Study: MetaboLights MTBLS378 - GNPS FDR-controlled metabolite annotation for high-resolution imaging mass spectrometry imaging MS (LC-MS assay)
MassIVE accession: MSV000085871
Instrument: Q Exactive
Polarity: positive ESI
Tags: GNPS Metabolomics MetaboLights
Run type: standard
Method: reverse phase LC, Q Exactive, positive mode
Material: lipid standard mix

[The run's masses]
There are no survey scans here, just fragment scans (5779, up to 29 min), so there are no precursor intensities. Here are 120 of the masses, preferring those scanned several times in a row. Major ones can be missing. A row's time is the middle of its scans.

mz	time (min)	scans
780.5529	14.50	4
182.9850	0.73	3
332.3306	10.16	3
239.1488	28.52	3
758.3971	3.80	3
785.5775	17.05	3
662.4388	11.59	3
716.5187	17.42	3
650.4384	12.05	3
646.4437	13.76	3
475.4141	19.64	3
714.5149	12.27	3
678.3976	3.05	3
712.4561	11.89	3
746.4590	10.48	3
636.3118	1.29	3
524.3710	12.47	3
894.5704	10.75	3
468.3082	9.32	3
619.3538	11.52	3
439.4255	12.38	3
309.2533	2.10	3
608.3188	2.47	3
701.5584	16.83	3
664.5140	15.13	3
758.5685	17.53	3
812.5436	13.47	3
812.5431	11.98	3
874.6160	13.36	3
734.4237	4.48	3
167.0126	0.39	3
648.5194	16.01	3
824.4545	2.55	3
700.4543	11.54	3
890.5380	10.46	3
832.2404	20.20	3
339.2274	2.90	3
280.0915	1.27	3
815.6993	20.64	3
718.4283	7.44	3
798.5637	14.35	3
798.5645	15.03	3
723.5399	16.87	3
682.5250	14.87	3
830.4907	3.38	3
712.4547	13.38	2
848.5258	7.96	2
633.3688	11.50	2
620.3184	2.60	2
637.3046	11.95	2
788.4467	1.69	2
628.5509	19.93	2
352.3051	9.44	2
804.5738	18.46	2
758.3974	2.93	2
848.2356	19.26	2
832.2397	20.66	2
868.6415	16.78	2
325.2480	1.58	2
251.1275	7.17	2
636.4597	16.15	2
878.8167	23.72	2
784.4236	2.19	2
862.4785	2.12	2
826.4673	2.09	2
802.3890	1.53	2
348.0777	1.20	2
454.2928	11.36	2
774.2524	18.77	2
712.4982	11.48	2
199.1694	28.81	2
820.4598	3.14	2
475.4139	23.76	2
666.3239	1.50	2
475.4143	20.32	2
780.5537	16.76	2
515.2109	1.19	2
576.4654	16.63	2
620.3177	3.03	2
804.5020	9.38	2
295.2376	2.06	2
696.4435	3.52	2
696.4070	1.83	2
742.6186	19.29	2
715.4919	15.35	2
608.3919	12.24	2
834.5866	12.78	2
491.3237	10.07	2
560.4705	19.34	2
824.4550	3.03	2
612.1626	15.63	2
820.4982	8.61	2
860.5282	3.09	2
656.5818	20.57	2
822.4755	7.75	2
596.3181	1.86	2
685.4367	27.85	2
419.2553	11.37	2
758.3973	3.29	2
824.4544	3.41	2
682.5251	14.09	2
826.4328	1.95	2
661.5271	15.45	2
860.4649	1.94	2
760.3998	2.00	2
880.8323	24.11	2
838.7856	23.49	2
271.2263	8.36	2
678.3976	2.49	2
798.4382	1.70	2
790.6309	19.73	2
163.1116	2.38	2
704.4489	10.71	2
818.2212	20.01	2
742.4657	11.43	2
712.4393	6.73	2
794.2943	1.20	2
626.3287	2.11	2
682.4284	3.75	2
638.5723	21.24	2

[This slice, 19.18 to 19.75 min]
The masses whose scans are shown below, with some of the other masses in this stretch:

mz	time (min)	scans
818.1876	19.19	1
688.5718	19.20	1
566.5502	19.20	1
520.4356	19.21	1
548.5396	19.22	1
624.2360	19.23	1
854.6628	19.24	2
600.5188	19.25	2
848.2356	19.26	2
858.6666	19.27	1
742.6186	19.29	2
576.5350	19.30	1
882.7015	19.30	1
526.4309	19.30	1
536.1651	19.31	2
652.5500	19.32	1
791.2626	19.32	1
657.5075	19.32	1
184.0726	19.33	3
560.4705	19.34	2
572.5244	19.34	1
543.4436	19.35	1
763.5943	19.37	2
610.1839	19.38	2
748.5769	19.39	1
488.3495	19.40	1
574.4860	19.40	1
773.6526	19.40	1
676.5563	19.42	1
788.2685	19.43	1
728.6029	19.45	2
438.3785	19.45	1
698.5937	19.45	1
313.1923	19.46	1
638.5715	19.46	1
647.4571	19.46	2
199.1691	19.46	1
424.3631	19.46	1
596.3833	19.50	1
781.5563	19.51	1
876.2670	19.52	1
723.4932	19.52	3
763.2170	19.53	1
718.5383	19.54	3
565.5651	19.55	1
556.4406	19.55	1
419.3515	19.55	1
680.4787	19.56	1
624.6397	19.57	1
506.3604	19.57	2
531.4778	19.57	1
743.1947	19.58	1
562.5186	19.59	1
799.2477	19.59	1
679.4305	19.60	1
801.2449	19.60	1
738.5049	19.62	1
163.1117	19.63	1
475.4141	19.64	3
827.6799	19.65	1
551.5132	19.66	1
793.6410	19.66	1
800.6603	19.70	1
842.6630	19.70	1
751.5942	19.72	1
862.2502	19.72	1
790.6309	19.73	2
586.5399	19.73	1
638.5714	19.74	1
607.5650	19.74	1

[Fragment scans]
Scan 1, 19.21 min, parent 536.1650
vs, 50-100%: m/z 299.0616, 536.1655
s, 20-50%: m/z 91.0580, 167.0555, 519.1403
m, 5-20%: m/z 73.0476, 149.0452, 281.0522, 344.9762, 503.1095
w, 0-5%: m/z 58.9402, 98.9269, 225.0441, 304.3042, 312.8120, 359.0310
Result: Precursor loses NH3 to 519.1403. Low-mass fragments fit 149.0452 C5H9O5+. No formula scored well. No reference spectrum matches.

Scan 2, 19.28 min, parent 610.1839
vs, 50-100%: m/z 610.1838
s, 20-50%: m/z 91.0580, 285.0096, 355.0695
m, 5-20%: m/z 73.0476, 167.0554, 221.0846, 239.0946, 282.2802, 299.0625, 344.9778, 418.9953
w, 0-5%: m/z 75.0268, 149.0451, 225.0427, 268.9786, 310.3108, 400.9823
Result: Likely siloxane background ion.

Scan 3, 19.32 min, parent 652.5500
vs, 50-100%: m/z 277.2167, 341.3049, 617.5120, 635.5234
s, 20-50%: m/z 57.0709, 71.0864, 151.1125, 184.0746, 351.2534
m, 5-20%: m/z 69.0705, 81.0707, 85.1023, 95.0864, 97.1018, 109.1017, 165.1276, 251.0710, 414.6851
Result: Ion formula probably C39H74NO6+. Likely class: Glycerolipids.
Peak assignments: m/z 351.2534 C21H35O4+ | m/z 277.2167 C18H29O2+ | m/z 165.1276 C11H17O+ | m/z 151.1125 C10H15O+ | m/z 109.1017 C8H13+ | m/z 97.1018 C7H13+ | m/z 95.0864 C7H11+ | m/z 85.1023 C6H13+ | m/z 81.0707 C6H9+ | m/z 71.0864 C5H11+ | m/z 69.0705 C5H9+ | m/z 57.0709 C4H9+

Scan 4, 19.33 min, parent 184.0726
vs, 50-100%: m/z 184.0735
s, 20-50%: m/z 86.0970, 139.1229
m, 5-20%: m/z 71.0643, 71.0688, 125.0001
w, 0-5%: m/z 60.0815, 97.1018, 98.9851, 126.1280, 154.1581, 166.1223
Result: Composition C5H15NO4P+; not identified further. This scan alone may not settle the call.

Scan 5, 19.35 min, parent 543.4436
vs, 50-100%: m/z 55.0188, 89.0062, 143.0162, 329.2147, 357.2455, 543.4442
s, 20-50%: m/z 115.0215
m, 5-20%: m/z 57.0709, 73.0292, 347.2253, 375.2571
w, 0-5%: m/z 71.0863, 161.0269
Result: [M+H]+ of C32H62O4S; a weak lead is dodecyl 3-(3-oxo-3-tetradecoxypropyl)sulfanylpropanoate, CCCCCCCCCCCCCCOC(=O)CCSCCC(=O)OCCCCCCCCCCCC or something close to it. Likely class: Carboxylic acids and derivatives.
Peak assignments: m/z 543.4442 precursor | m/z 375.2571 C20H39O4S+ loss of C12H24 | m/z 347.2253 C18H35O4S+ loss of C14H28 | m/z 329.2147 C18H33O3S+ | m/z 161.0269 C6H9O3S+ | m/z 143.0162 C6H7O2S+ | m/z 115.0215 C5H7OS+ | m/z 89.0062 C3H5OS+ | m/z 73.0292 C3H5O2+ | m/z 71.0863 C5H11+ | m/z 57.0709 C4H9+ | m/z 55.0188 C3H3O+

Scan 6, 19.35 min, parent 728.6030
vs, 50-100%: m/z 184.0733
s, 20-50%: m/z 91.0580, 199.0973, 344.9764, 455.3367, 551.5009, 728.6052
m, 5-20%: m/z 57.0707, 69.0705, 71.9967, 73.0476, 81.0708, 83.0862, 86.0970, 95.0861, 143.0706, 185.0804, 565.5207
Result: Low-mass fragments fit 143.0706 C7H11O3+, 95.0861 C7H11+, 86.0970 C5H12N+, 83.0862 C6H11+, 81.0708 C6H9+, 69.0705 C5H9+, 57.0707 C4H9+. No formula scored well. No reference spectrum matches.

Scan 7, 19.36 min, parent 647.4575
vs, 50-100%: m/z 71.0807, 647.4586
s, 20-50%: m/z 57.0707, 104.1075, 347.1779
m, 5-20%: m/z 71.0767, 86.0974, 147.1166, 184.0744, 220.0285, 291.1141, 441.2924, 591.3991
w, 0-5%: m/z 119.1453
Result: Low-mass fragments fit 104.1075 C5H14NO+, 86.0974 C5H12N+, 57.0707 C4H9+. No formula scored well. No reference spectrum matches.

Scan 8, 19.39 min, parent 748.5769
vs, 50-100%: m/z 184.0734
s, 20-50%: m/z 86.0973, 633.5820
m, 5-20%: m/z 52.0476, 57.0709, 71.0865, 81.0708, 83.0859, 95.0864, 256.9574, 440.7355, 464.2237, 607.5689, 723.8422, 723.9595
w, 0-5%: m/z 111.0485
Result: Low-mass fragments fit 95.0864 C7H11+, 86.0973 C5H12N+, 83.0859 C6H11+, 81.0708 C6H9+, 71.0865 C5H11+. No formula scored well. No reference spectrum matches.

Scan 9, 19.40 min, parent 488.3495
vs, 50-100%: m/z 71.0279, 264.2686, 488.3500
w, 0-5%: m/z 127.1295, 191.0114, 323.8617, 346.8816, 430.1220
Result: Tentatively the lipid CerP 26:1;O2 (C26H52NO6P, [M+H-H2O]+).
Peak assignments: m/z 488.3500 precursor | m/z 264.2686 C18H34N+ | m/z 191.0114 C6H8O5P+

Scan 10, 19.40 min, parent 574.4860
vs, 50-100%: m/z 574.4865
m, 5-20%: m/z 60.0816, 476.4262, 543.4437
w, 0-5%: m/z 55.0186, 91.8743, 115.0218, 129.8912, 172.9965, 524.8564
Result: Low-mass fragments fit 60.0816 C3H10N+, 55.0186 C3H3O+. No formula scored well. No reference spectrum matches.

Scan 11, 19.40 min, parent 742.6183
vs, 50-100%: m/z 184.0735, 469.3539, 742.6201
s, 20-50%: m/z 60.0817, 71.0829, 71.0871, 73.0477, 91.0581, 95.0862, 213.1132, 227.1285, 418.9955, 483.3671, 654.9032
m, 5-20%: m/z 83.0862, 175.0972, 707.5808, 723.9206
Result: Low-mass fragments fit 95.0862 C7H11+, 83.0862 C6H11+, 60.0817 C3H10N+. No formula scored well. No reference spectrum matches.

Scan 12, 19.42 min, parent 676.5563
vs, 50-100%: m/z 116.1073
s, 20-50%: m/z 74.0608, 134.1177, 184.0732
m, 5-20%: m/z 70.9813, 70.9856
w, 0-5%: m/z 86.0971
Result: Low-mass fragments fit 134.1177 C6H16NO2+, 116.1073 C6H14NO+, 74.0608 C3H8NO+. No formula scored well. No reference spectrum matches.

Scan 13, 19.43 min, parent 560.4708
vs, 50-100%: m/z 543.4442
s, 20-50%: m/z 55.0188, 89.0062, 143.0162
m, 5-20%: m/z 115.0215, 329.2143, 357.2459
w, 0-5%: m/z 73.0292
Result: Elutes with scan 5, and together they fit one molecule, C32H62O4S, as [M+H]+ there and [M+NH4]+ here. [M+NH4]+ of C32H62O4S; a weak lead is dodecyl 3-(3-oxo-3-tetradecoxypropyl)sulfanylpropanoate, CCCCCCCCCCCCCCOC(=O)CCSCCC(=O)OCCCCCCCCCCCC or something close to it. Likely class: Carboxylic acids and derivatives.
Peak assignments: m/z 543.4442 C32H63O4S+ loss of NH3 | m/z 143.0162 C6H7O2S+ | m/z 115.0215 C5H7OS+ | m/z 89.0062 C3H5OS+ | m/z 73.0292 C3H5O2+ | m/z 55.0188 C3H3O+

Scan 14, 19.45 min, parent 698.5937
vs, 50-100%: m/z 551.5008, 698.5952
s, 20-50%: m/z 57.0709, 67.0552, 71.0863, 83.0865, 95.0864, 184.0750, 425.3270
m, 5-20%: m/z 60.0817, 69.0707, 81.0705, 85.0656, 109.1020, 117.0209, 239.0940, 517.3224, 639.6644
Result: Low-mass fragments fit 109.1020 C8H13+, 95.0864 C7H11+, 85.0656 C5H9O+, 83.0865 C6H11+, 81.0705 C6H9+, 71.0863 C5H11+, 69.0707 C5H9+. No formula scored well. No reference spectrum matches.

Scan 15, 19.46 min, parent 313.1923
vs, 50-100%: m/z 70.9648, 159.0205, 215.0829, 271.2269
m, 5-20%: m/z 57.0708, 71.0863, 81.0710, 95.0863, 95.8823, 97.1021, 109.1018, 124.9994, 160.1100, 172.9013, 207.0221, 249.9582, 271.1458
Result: Ion formula probably C17H30O3P+. This scan alone may not settle the call.

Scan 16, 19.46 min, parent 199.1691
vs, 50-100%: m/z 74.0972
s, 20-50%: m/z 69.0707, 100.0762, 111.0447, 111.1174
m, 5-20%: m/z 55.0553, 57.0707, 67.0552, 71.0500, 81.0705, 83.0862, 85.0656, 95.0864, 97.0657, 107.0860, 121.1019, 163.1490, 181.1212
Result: C12H23O2+; most likely C12H22O2 as [M+H]+. No structure assigned.

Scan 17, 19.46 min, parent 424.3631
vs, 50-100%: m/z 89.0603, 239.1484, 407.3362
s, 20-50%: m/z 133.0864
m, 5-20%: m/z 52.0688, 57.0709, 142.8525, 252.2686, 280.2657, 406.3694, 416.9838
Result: Ion formula probably C22H50NO6+. The call may need more than this one scan.

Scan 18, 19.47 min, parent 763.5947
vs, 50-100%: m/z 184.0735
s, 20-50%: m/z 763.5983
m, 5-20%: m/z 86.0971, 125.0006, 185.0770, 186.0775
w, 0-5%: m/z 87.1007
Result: Ion formula probably C41H84N2O8P+.
Peak assignments: m/z 763.5983 precursor | m/z 86.0971 C5H12N+

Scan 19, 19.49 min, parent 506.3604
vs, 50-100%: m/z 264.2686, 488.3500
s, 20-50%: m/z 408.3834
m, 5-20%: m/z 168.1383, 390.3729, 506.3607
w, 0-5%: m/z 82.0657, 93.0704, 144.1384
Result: Probably CerP 26:1;O2, C26H52NO6P, as [M+H]+.
Peak assignments: m/z 506.3607 precursor | m/z 488.3500 C26H51NO5P+ loss of H2O | m/z 264.2686 C18H34N+ | m/z 168.1383 C10H18NO+

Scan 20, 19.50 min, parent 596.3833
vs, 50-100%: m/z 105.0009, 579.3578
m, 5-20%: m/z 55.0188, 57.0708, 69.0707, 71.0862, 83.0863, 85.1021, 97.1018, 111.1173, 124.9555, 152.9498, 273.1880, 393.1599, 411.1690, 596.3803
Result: Low-mass fragments fit 111.1173 C8H15+, 97.1018 C7H13+, 85.1021 C6H13+, 83.0863 C6H11+, 71.0862 C5H11+, 69.0707 C5H9+, 57.0708 C4H9+. No formula scored well. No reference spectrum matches.

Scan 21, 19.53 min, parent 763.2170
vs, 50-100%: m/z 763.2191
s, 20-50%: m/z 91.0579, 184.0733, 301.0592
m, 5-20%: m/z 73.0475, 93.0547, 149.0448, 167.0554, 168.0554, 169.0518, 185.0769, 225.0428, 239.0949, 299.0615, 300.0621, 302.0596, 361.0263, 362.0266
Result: Low-mass fragments fit 169.0518 C9H5N4+, 93.0547 C3H9O3+. No formula scored well. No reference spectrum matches.

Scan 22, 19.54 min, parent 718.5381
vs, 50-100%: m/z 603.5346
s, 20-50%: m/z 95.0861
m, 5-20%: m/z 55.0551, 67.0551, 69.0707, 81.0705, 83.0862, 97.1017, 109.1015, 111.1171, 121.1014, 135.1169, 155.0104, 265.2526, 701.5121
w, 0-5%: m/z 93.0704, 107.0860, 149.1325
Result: Composition C39H77NO8P+; not identified further. Likely class: Glycerophospholipids.
Peak assignments: m/z 701.5121 C39H74O8P+ loss of NH3 | m/z 265.2526 C18H33O+ | m/z 155.0104 C3H8O5P+ | m/z 149.1325 C11H17+ | m/z 135.1169 C10H15+ | m/z 121.1014 C9H13+ | m/z 111.1171 C8H15+ | m/z 109.1015 C8H13+ | m/z 107.0860 C8H11+ | m/z 97.1017 C7H13+ | m/z 95.0861 C7H11+ | m/z 93.0704 C7H9+ | m/z 83.0862 C6H11+ | m/z 81.0705 C6H9+ | m/z 69.0707 C5H9+ | m/z 67.0551 C5H7+ | m/z 55.0551 C4H7+

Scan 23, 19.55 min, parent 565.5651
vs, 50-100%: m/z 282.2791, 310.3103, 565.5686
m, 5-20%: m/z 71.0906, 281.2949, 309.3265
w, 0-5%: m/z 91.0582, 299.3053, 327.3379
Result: [M+H]+ of C36H72N2O2; probably N-[2-(hexadecanoylamino)ethyl]octadecanamide, CCCCCCCCCCCCCCCCCC(=O)NCCNC(=O)CCCCCCCCCCCCCCC or a near isomer. Likely class: Fatty Acyls.
Peak assignments: m/z 565.5686 precursor | m/z 309.3265 C20H41N2+ | m/z 282.2791 C18H36NO+

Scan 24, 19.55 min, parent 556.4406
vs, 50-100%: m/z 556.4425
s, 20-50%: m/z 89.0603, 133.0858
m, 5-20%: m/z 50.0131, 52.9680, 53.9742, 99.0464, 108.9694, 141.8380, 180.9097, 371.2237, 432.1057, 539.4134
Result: Ion formula probably C28H62NO9+. The call may need more than this one scan.
Candidates for C28H58O9 [M+NH4]+, with the chance of each: Octaethylene glycol monododecyl ether, CCCCCCCCCCCCOCCOCCOCCOCCOCCOCCOCCOCCO, p=0.45 | other, p=0.55
Peak assignments: m/z 556.4425 precursor | m/z 133.0858 C6H13O3+ | m/z 89.0603 C4H9O2+

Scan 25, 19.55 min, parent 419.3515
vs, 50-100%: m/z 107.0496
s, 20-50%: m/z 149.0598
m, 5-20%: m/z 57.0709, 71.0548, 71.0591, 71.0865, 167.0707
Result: C27H47O3+; most likely C27H46O3 as [M+H]+. No structure assigned. Likely class: Fatty Acyls.
Candidates for C27H46O3 [M+H]+, with the chance of each: octadecyl 3-(4-hydroxyphenyl)propanoate, CCCCCCCCCCCCCCCCCCOC(=O)CCc1ccc(O)cc1, p=0.29 | other, p=0.71
Peak assignments: m/z 167.0707 C9H11O3+ | m/z 149.0598 C9H9O2+ | m/z 107.0496 C7H7O+ | m/z 71.0865 C5H11+ | m/z 57.0709 C4H9+

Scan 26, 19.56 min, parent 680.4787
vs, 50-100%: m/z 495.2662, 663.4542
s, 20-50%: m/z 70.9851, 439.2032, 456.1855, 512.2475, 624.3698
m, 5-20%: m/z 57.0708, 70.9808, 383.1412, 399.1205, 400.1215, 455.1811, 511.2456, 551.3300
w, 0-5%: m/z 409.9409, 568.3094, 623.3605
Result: Composition C42H67NO4P+; not identified further. This ion alone may not settle the call.

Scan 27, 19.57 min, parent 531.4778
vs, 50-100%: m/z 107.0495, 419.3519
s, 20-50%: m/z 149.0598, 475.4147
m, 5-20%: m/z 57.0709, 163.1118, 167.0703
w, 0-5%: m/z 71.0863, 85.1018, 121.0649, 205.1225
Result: [M+H]+ of C35H62O3; probably Irganox 1076, CCCCCCCCCCCCCCCCCCOC(=O)CCc1cc(C(C)(C)C)c(O)c(C(C)(C)C)c1 or a near isomer. Likely class: Fatty Acyls.
Candidates for C35H62O3 [M+H]+, with the chance of each: Irganox 1076, CCCCCCCCCCCCCCCCCCOC(=O)CCc1cc(C(C)(C)C)c(O)c(C(C)(C)C)c1, p=0.47 | other, p=0.53
Peak assignments: m/z 475.4147 C31H55O3+ loss of C4H8 | m/z 167.0703 C9H11O3+ | m/z 163.1118 C11H15O+ | m/z 149.0598 C9H9O2+ | m/z 121.0649 C8H9O+ | m/z 107.0495 C7H7O+ | m/z 71.0863 C5H11+ | m/z 57.0709 C4H9+

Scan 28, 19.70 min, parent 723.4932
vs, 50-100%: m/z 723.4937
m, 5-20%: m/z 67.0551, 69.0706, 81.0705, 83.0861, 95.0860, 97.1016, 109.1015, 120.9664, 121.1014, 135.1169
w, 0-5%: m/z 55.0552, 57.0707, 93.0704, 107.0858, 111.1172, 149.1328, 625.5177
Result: Ion formula probably C39H73NaO8P+. Likely class: Glycerophospholipids.
Peak assignments: m/z 723.4937 precursor | m/z 625.5177 C39H70NaO4+ loss of H3PO4 | m/z 149.1328 C11H17+ | m/z 135.1169 C10H15+ | m/z 121.1014 C9H13+ | m/z 111.1172 C8H15+ | m/z 109.1015 C8H13+ | m/z 107.0858 C8H11+ | m/z 97.1016 C7H13+ | m/z 95.0860 C7H11+ | m/z 93.0704 C7H9+ | m/z 83.0861 C6H11+ | m/z 81.0705 C6H9+ | m/z 69.0706 C5H9+ | m/z 67.0551 C5H7+ | m/z 57.0707 C4H9+ | m/z 55.0552 C4H7+

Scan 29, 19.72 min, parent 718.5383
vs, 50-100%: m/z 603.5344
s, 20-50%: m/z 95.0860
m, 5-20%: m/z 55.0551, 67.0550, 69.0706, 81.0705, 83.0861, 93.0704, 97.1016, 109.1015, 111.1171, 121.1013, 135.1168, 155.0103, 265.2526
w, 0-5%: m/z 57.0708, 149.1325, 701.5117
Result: Composition C39H77NO8P+; not identified further. Likely class: Glycerophospholipids.
Peak assignments: m/z 701.5117 C39H74O8P+ loss of NH3 | m/z 155.0103 C3H8O5P+ | m/z 149.1325 C11H17+ | m/z 135.1168 C10H15+ | m/z 121.1013 C9H13+ | m/z 111.1171 C8H15+ | m/z 109.1015 C8H13+ | m/z 97.1016 C7H13+ | m/z 95.0860 C7H11+ | m/z 93.0704 C7H9+ | m/z 83.0861 C6H11+ | m/z 81.0705 C6H9+ | m/z 69.0706 C5H9+ | m/z 67.0550 C5H7+ | m/z 57.0708 C4H9+ | m/z 55.0551 C4H7+

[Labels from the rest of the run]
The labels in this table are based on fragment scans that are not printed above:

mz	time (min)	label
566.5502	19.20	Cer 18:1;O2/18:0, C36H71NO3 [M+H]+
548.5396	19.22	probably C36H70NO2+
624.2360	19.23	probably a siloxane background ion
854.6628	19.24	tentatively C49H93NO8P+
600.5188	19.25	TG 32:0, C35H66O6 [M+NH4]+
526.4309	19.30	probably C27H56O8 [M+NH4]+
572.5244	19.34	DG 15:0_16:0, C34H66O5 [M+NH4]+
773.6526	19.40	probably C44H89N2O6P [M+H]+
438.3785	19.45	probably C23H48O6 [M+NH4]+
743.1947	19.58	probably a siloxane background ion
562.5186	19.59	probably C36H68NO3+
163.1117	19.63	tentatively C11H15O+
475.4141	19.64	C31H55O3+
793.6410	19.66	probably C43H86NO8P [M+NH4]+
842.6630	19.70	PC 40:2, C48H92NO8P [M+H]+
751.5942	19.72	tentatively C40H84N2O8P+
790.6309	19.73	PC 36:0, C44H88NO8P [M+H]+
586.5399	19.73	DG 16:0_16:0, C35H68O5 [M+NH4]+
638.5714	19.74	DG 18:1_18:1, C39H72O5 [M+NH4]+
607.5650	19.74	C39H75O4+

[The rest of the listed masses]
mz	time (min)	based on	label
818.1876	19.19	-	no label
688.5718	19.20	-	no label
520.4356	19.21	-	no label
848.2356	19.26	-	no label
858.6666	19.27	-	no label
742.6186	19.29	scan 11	no label
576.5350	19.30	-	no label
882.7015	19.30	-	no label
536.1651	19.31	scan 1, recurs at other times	no label (perhaps background, or a peak's tail)
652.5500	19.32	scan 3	tentatively C39H74NO6+
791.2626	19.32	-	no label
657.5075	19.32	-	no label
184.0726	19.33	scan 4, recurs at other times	probably C5H15NO4P+ (perhaps background, or a peak's tail)
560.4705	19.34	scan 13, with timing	probably [M+NH4]+ of the molecule that gives 543.4436 (C32H62O4S), usually a lab contaminant
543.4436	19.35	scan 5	tentatively dodecyl 3-(3-oxo-3-tetradecoxypropyl)sulfanylpropanoate or an isomer, C32H62O4S [M+H]+, usually a lab contaminant
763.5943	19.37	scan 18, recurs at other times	tentatively C41H84N2O8P+ (perhaps background, or a peak's tail)
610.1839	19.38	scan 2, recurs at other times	probably a siloxane background ion (perhaps background, or a peak's tail)
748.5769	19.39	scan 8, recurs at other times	no label (perhaps background, or a peak's tail)
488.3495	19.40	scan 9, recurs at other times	tentatively CerP 26:1;O2, C26H52NO6P [M+H-H2O]+, often an added standard (perhaps background, or a peak's tail)
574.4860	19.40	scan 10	no label
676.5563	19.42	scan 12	no label
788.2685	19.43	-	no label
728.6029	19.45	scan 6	no label
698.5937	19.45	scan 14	no label
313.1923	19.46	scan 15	tentatively C17H30O3P+
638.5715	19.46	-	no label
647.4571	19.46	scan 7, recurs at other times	no label (perhaps background, or a peak's tail)
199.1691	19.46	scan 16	probably C12H22O2 [M+H]+
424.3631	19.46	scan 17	tentatively C22H50NO6+
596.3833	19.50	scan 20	no label
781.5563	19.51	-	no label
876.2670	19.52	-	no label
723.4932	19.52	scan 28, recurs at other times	tentatively C39H73NaO8P+ (perhaps background, or a peak's tail)
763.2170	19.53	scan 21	no label
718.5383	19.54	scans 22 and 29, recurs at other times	C39H77NO8P+ (perhaps background, or a peak's tail)
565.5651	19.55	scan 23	likely N-[2-(hexadecanoylamino)ethyl]octadecanamide or an isomer, C36H72N2O2 [M+H]+, usually a lab contaminant
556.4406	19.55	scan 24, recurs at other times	tentatively C28H62NO9+ (perhaps background, or a peak's tail)
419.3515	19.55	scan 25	probably C27H46O3 [M+H]+
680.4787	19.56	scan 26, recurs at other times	probably C42H67NO4P+ (perhaps background, or a peak's tail)
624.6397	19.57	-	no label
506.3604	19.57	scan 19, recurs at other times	likely CerP 26:1;O2, C26H52NO6P [M+H]+, often an added standard (perhaps background, or a peak's tail)
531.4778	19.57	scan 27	likely Irganox 1076 or an isomer, C35H62O3 [M+H]+, usually a lab contaminant
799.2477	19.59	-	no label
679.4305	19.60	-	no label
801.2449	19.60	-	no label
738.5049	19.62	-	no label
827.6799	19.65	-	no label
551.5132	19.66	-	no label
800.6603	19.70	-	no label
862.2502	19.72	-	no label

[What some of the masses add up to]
- At 19.35 min, 2 masses probably come from one molecule, tentatively dodecyl 3-(3-oxo-3-tetradecoxypropyl)sulfanylpropanoate or an isomer (C32H62O4S), usually a lab contaminant: 543.4436 [M+H]+ and 560.4705 [M+NH4]+.